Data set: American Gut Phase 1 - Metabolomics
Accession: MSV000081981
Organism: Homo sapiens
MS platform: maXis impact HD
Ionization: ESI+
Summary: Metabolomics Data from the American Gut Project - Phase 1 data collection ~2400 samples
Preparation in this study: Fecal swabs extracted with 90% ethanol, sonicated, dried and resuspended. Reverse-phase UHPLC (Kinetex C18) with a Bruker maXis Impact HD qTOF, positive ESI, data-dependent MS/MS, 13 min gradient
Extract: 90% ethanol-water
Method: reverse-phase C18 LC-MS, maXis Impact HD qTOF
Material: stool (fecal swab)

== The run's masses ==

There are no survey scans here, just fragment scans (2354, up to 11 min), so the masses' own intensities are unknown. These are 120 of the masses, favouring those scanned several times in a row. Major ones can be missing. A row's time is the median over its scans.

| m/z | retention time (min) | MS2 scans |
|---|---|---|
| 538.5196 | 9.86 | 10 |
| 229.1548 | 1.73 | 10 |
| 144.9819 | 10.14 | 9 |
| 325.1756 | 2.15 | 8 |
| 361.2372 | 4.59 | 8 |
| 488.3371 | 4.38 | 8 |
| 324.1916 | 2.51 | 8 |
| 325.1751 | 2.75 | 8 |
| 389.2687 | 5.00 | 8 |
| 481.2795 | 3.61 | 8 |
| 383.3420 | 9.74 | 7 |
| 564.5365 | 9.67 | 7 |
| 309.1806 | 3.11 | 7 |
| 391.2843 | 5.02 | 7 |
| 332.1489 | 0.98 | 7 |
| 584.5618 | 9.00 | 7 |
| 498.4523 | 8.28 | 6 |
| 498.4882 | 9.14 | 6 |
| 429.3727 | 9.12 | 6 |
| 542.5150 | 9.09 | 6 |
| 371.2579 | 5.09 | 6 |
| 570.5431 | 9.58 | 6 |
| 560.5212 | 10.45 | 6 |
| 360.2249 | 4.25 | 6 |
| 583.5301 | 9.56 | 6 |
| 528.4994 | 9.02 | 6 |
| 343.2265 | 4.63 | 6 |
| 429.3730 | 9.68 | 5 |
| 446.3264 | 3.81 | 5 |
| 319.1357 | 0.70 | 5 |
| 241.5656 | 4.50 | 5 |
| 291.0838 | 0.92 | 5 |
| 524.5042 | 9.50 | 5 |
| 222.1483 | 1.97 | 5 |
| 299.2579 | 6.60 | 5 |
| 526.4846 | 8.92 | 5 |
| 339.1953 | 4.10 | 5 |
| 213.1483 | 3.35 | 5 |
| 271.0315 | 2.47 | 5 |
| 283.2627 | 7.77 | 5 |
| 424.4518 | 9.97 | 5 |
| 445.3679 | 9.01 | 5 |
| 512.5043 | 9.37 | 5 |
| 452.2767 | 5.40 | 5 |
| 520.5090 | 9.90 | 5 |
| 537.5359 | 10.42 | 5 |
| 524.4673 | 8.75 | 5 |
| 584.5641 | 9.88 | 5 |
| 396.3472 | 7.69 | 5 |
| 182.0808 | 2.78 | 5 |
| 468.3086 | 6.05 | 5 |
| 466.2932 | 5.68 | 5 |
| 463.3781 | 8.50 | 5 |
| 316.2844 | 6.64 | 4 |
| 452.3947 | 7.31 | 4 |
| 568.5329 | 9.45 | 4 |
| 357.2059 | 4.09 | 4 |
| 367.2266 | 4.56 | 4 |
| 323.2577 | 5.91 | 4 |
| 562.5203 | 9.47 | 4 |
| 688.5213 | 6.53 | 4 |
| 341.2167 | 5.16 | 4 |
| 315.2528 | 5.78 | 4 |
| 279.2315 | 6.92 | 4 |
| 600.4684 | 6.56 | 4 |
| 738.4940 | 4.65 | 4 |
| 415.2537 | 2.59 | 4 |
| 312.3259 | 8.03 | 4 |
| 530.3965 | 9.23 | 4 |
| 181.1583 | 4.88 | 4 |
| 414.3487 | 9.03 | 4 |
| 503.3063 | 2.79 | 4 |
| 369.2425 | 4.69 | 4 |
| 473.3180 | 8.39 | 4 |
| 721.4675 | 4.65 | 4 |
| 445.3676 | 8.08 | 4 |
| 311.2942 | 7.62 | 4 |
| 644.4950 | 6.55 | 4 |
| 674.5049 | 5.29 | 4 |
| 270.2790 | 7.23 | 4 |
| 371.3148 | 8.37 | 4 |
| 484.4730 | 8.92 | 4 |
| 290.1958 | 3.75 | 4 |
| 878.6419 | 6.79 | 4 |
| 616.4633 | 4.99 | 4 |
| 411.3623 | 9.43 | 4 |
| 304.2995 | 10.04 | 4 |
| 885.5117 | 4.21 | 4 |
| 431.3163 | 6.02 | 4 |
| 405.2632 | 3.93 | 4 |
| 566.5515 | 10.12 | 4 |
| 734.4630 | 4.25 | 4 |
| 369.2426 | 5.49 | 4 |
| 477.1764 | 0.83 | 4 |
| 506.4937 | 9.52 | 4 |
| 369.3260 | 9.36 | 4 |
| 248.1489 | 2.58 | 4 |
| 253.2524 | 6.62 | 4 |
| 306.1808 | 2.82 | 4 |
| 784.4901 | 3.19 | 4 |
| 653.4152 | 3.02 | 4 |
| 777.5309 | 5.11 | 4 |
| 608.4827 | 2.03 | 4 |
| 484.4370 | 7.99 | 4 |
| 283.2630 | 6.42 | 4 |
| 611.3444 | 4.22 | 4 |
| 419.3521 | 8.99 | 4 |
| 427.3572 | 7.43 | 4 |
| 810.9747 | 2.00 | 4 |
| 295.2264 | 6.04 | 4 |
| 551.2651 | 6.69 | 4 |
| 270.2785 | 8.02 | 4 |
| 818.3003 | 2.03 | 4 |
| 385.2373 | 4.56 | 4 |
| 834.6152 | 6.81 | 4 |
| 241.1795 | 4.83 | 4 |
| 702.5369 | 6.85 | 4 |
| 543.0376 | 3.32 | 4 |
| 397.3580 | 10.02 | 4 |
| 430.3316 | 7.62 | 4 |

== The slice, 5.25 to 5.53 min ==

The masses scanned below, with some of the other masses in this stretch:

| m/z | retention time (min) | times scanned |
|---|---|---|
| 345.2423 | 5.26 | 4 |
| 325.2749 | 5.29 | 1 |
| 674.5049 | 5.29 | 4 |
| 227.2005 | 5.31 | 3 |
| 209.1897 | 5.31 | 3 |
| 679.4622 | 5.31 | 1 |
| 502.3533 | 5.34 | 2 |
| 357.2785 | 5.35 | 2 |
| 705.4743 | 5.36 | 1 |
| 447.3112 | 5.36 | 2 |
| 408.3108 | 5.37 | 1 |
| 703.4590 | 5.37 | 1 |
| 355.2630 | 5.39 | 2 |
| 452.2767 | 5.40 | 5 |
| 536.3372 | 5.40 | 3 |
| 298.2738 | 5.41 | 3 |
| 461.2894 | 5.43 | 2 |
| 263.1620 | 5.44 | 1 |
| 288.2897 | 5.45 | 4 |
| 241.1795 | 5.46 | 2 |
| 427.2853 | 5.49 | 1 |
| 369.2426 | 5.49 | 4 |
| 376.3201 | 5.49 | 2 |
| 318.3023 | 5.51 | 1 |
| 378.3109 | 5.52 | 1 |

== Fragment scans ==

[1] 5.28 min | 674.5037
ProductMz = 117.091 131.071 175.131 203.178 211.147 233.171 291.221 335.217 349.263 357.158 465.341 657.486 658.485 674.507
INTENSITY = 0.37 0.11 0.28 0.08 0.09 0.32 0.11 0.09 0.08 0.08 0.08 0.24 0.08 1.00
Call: Tentative composition C33H72NO12+. This scan alone may not settle the call.

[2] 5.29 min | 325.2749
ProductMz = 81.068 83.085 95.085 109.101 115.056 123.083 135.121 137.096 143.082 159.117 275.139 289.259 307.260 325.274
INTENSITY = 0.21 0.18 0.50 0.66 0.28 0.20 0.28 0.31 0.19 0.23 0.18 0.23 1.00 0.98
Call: Small ions: 137.096 C9H13O+, 109.101 C8H13+, 83.085 C6H11+.

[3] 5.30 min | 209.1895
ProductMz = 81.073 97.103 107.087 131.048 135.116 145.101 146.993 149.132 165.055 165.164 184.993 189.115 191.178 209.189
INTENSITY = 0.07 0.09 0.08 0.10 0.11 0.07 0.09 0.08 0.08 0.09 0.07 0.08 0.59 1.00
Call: Composition C14H25O+; not identified further.

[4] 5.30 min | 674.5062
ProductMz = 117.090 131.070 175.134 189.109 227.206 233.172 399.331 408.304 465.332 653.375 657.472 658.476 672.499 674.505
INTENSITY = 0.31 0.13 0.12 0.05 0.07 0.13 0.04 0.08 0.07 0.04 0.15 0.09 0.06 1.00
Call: Tentative composition C33H72NO12+. This scan alone may not settle the call.

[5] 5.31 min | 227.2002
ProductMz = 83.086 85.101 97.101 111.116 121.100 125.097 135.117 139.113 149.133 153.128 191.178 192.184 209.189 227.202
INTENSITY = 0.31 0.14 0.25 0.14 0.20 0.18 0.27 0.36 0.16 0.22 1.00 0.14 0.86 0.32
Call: Composition C14H27O2+; not identified further. Possibly formed in the source.
Peak assignments: 83.086: C6H11+ | 85.101: C6H13+ | 97.101: C7H13+ | 111.116: C8H15+ | 121.100: C9H13+ | 125.097: C8H13O+ | 191.178: C14H23+ (2 H2O lost) | 209.189: C14H25O+ (H2O lost) | 227.202: C14H27O2+ (precursor)

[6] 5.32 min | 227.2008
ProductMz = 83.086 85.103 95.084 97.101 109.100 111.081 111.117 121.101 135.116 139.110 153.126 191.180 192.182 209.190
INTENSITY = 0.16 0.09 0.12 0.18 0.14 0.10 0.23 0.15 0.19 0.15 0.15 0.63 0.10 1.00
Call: Likely formula C14H26O2 ([M+H]+, ion C14H27O2+). This scan alone may not settle the call.
Peak assignments: 83.086: C6H11+ | 97.101: C7H13+ | 109.100: C8H13+ | 111.117: C8H15+ | 121.101: C9H13+ | 209.190: C14H25O+ (H2O lost)

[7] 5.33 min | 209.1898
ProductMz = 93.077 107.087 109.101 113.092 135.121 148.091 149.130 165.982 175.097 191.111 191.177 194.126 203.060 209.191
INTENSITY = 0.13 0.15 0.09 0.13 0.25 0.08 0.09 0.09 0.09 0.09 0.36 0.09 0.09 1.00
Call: Comes out with scan 6, and together they fit one molecule, C14H26O2, as [M+H]+ there and [M+H-H2O]+ here. So this ion is probably C14H25O+.

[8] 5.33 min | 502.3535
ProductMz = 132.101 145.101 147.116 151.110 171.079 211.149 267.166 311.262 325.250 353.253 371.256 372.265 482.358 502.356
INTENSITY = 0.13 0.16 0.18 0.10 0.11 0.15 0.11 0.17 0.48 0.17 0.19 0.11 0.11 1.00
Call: Small ions: 145.101 C11H13+.

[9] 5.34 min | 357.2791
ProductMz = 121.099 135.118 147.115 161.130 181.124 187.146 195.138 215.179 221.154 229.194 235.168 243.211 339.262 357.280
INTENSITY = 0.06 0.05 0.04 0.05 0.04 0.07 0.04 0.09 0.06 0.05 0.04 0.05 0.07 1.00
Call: Composition C24H37O2+; not identified further.

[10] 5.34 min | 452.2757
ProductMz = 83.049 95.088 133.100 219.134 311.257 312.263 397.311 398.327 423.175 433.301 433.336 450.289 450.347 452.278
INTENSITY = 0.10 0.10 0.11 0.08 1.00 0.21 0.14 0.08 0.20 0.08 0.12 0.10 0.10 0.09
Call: Fragments are those of a lysophosphatidylethanolamine. Mass fits LPE 16:1, C21H42NO7P, as [M+H]+.
Peak assignments: 83.049: C5H7O+ | 311.257: C19H35O3+ | 452.278: C21H43NO7P+ (precursor)

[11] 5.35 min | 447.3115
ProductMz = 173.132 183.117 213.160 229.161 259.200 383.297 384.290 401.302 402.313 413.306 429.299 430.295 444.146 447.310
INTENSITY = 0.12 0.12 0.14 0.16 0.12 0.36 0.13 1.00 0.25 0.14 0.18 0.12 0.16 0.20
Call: Tentative composition C27H43O5+.

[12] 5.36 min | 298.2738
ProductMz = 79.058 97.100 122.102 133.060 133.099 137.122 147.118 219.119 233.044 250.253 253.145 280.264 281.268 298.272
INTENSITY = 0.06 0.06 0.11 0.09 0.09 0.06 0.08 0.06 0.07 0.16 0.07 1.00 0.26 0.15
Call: Likely formula C18H35NO2 ([M+H]+, ion C18H36NO2+).
Peak assignments: 250.253: C17H32N+ (CH4O2 lost) | 280.264: C18H34NO+ (H2O lost) | 298.272: C18H36NO2+ (precursor)

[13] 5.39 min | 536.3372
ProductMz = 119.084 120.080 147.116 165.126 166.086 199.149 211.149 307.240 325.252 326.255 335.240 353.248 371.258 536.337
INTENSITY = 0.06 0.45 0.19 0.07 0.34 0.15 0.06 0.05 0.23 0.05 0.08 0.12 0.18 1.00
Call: Tentative composition C33H46NO5+.
Peak assignments: 119.084: C9H11+ | 120.080: C8H10N+ | 147.116: C11H15+ | 165.126: C11H17O+ | 166.086: C9H12NO2+ | 211.149: C16H19+ | 307.240: C23H31+ | 325.252: C23H33O+ | 353.248: C24H33O2+ | 371.258: C24H35O3+ | 536.337: C33H46NO5+ (precursor)

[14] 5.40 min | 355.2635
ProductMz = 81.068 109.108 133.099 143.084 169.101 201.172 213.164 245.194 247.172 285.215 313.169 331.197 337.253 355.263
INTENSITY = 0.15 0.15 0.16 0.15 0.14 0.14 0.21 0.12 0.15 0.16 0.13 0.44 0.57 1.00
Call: Tentative composition C24H35O2+.

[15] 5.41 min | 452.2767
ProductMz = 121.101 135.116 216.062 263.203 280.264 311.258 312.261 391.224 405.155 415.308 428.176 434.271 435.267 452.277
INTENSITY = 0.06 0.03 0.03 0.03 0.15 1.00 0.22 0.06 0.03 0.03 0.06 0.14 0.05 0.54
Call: Lipid: LPE 16:1 (C21H42NO7P, [M+H]+).
Peak assignments: 121.101: C9H13+ | 280.264: C18H34NO+ | 311.258: C19H35O3+ | 391.224: C19H36O6P+ (C2H7NO lost) | 452.277: C21H43NO7P+ (precursor)

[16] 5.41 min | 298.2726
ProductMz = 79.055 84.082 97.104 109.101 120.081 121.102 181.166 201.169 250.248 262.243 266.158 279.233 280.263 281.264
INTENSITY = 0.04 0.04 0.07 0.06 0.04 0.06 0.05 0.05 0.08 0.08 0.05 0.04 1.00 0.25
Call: Tentative composition C18H36NO2+.
Peak assignments: 79.055: C6H7+ | 109.101: C8H13+ | 120.081: C8H10N+ | 280.263: C18H34NO+ (H2O lost)

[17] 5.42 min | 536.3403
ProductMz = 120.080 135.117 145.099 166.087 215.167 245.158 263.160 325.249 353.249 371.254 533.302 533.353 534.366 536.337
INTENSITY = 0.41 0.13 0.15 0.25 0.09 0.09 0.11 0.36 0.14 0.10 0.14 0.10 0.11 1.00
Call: Small ions: 166.087 C9H12NO2+, 135.117 C10H15+, 120.080 C8H10N+. Commonly read as 120.080 (phenylalanine immonium), though other structures fit.

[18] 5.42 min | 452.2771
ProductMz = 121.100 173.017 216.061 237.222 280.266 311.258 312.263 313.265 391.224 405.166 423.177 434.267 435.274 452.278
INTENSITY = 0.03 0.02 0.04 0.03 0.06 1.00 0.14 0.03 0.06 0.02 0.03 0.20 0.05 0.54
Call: Level 3: LPE 16:1 | C21H42NO7P | [M+H]+. Double-bond position and branching are not determined.
Peak assignments: 311.258: C19H35O3+ | 391.224: C19H36O6P+ (C2H7NO lost) | 434.267: C21H41NO6P+ (H2O lost) | 452.278: C21H43NO7P+ (precursor)

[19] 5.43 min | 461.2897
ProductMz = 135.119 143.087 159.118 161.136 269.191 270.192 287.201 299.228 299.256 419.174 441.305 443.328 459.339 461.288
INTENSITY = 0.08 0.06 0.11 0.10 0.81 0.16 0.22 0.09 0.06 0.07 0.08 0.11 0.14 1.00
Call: Tentative composition C27H41O6+.
Peak assignments: 269.191: C19H25O+ | 287.201: C19H27O2+
Possible structures for C27H40O6 [M+H]+ (probability): CC(=O)OC(C)=C1CCC2C3CCC4CC(OC(C)=O)CCC4(C)C3CC(OC(C)=O)C12C (0.05) | C=C1COC2(OC3CC4C5CC=C6CC(O)CC(O)C6(C)C5CCC4(C)C3C2C)C(O)C1O (0.05) | none of these (0.90)

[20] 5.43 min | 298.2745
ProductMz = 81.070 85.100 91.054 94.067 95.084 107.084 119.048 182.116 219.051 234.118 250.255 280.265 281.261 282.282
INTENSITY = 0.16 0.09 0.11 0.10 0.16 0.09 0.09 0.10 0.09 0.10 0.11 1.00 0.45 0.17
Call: Tentative composition C18H36NO2+.

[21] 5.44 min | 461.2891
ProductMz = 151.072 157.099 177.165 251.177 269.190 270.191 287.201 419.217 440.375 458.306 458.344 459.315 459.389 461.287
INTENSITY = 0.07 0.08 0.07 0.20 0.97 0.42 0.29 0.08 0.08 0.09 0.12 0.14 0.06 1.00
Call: Composition C27H41O6+; not identified further.
Peak assignments: 269.190: C19H25O+ | 287.201: C19H27O2+ | 461.287: C27H41O6+ (precursor)

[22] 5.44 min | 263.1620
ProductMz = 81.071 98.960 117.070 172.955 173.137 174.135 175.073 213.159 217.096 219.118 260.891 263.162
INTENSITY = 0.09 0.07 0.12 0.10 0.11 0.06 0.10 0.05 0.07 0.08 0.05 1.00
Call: Composition C14H24NaO3+; not identified further. This ion alone may not settle the call.

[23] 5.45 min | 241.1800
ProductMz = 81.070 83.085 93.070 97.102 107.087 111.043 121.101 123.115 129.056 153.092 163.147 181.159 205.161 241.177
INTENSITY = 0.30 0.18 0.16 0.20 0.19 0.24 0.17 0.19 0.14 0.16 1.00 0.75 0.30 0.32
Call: Composition C14H25O3+; not identified further. This scan alone may not settle the call.

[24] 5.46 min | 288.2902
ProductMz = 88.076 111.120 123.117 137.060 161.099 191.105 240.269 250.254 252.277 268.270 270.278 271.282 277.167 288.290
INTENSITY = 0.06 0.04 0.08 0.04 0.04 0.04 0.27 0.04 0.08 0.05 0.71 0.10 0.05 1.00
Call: Tentative composition C17H38NO2+.
Peak assignments: 88.076: C4H10NO+ | 123.117: C9H15+ | 240.269: C16H34N+ (CH4O2 lost) | 270.278: C17H36NO+ (H2O lost) | 288.290: C17H38NO2+ (precursor)

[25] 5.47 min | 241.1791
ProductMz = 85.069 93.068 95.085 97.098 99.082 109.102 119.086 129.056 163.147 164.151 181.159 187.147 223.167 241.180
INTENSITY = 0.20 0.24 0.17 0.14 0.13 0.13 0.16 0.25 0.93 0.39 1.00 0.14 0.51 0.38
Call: Composition C14H25O3+; not identified further.

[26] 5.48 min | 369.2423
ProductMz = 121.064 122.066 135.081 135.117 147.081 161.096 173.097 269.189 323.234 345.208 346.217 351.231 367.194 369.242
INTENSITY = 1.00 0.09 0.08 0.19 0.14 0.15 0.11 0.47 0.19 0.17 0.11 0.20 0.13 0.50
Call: Composition C24H33O3+; not identified further. This scan alone may not settle the call.
Peak assignments: 121.064: C8H9O+ | 135.081: C9H11O+ | 135.117: C10H15+ | 147.081: C10H11O+ | 161.096: C11H13O+ | 269.189: C19H25O+ | 351.231: C24H31O2+ (H2O lost) | 369.242: C24H33O3+ (precursor)

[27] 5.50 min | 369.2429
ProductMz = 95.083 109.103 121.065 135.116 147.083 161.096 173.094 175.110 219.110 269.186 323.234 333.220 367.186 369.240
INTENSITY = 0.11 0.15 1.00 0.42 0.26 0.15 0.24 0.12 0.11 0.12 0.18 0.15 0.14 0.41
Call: Tentative composition C24H33O3+.
Peak assignments: 121.065: C8H9O+ | 135.116: C10H15+ | 161.096: C11H13O+ | 333.220: C24H29O+ (2 H2O lost) | 369.240: C24H33O3+ (precursor)
Possible structures for C24H32O3 [M+H]+ (probability): CCC=CCOC1CC2C(CCC3(C)C(=O)CCC23)C2(C)C=CC(=O)C=C12 (0.05) | C=C(C)C(=O)OC1(C)CCC2C3CCC4=CC(=O)C=CC4(C)C3CCC21C (0.05) | none of these (0.90)

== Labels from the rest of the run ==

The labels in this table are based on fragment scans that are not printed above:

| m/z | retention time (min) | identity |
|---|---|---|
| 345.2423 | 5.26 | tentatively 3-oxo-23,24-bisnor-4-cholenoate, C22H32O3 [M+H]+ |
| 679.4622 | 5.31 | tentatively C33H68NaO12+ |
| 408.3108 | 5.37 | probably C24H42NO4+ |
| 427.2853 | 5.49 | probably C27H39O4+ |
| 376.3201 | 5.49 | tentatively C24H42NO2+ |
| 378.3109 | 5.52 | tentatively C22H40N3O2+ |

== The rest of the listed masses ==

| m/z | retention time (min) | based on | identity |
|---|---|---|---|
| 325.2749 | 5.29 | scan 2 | no label |
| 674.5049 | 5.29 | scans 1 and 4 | tentatively C33H72NO12+ |
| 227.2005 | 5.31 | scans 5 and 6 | probably C14H26O2 [M+H]+ |
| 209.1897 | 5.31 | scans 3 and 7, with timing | probably [M+H-H2O]+ of the molecule that gives 227.2005 (C14H26O2) |
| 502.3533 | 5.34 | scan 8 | no label |
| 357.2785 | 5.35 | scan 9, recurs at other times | probably C24H37O2+ (perhaps background, or a peak's tail) |
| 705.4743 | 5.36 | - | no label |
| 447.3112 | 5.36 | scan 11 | tentatively C27H43O5+ |
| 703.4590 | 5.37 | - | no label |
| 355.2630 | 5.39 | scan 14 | tentatively C24H35O2+ |
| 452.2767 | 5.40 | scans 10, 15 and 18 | LPE 16:1, C21H42NO7P [M+H]+ |
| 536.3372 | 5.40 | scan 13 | tentatively C33H46NO5+ |
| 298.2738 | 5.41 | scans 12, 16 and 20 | probably C18H35NO2 [M+H]+ |
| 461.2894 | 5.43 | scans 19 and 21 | tentatively C27H41O6+ |
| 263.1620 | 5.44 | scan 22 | probably C14H24NaO3+ |
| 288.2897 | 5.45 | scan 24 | tentatively C17H38NO2+ |
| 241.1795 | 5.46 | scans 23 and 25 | probably C14H25O3+ |
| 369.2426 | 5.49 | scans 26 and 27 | probably C24H33O3+ |
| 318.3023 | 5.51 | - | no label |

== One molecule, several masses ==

- At 5.31 min, 2 masses probably come from one molecule, C14H26O2: 227.2005 [M+H]+ and 209.1897 [M+H-H2O]+.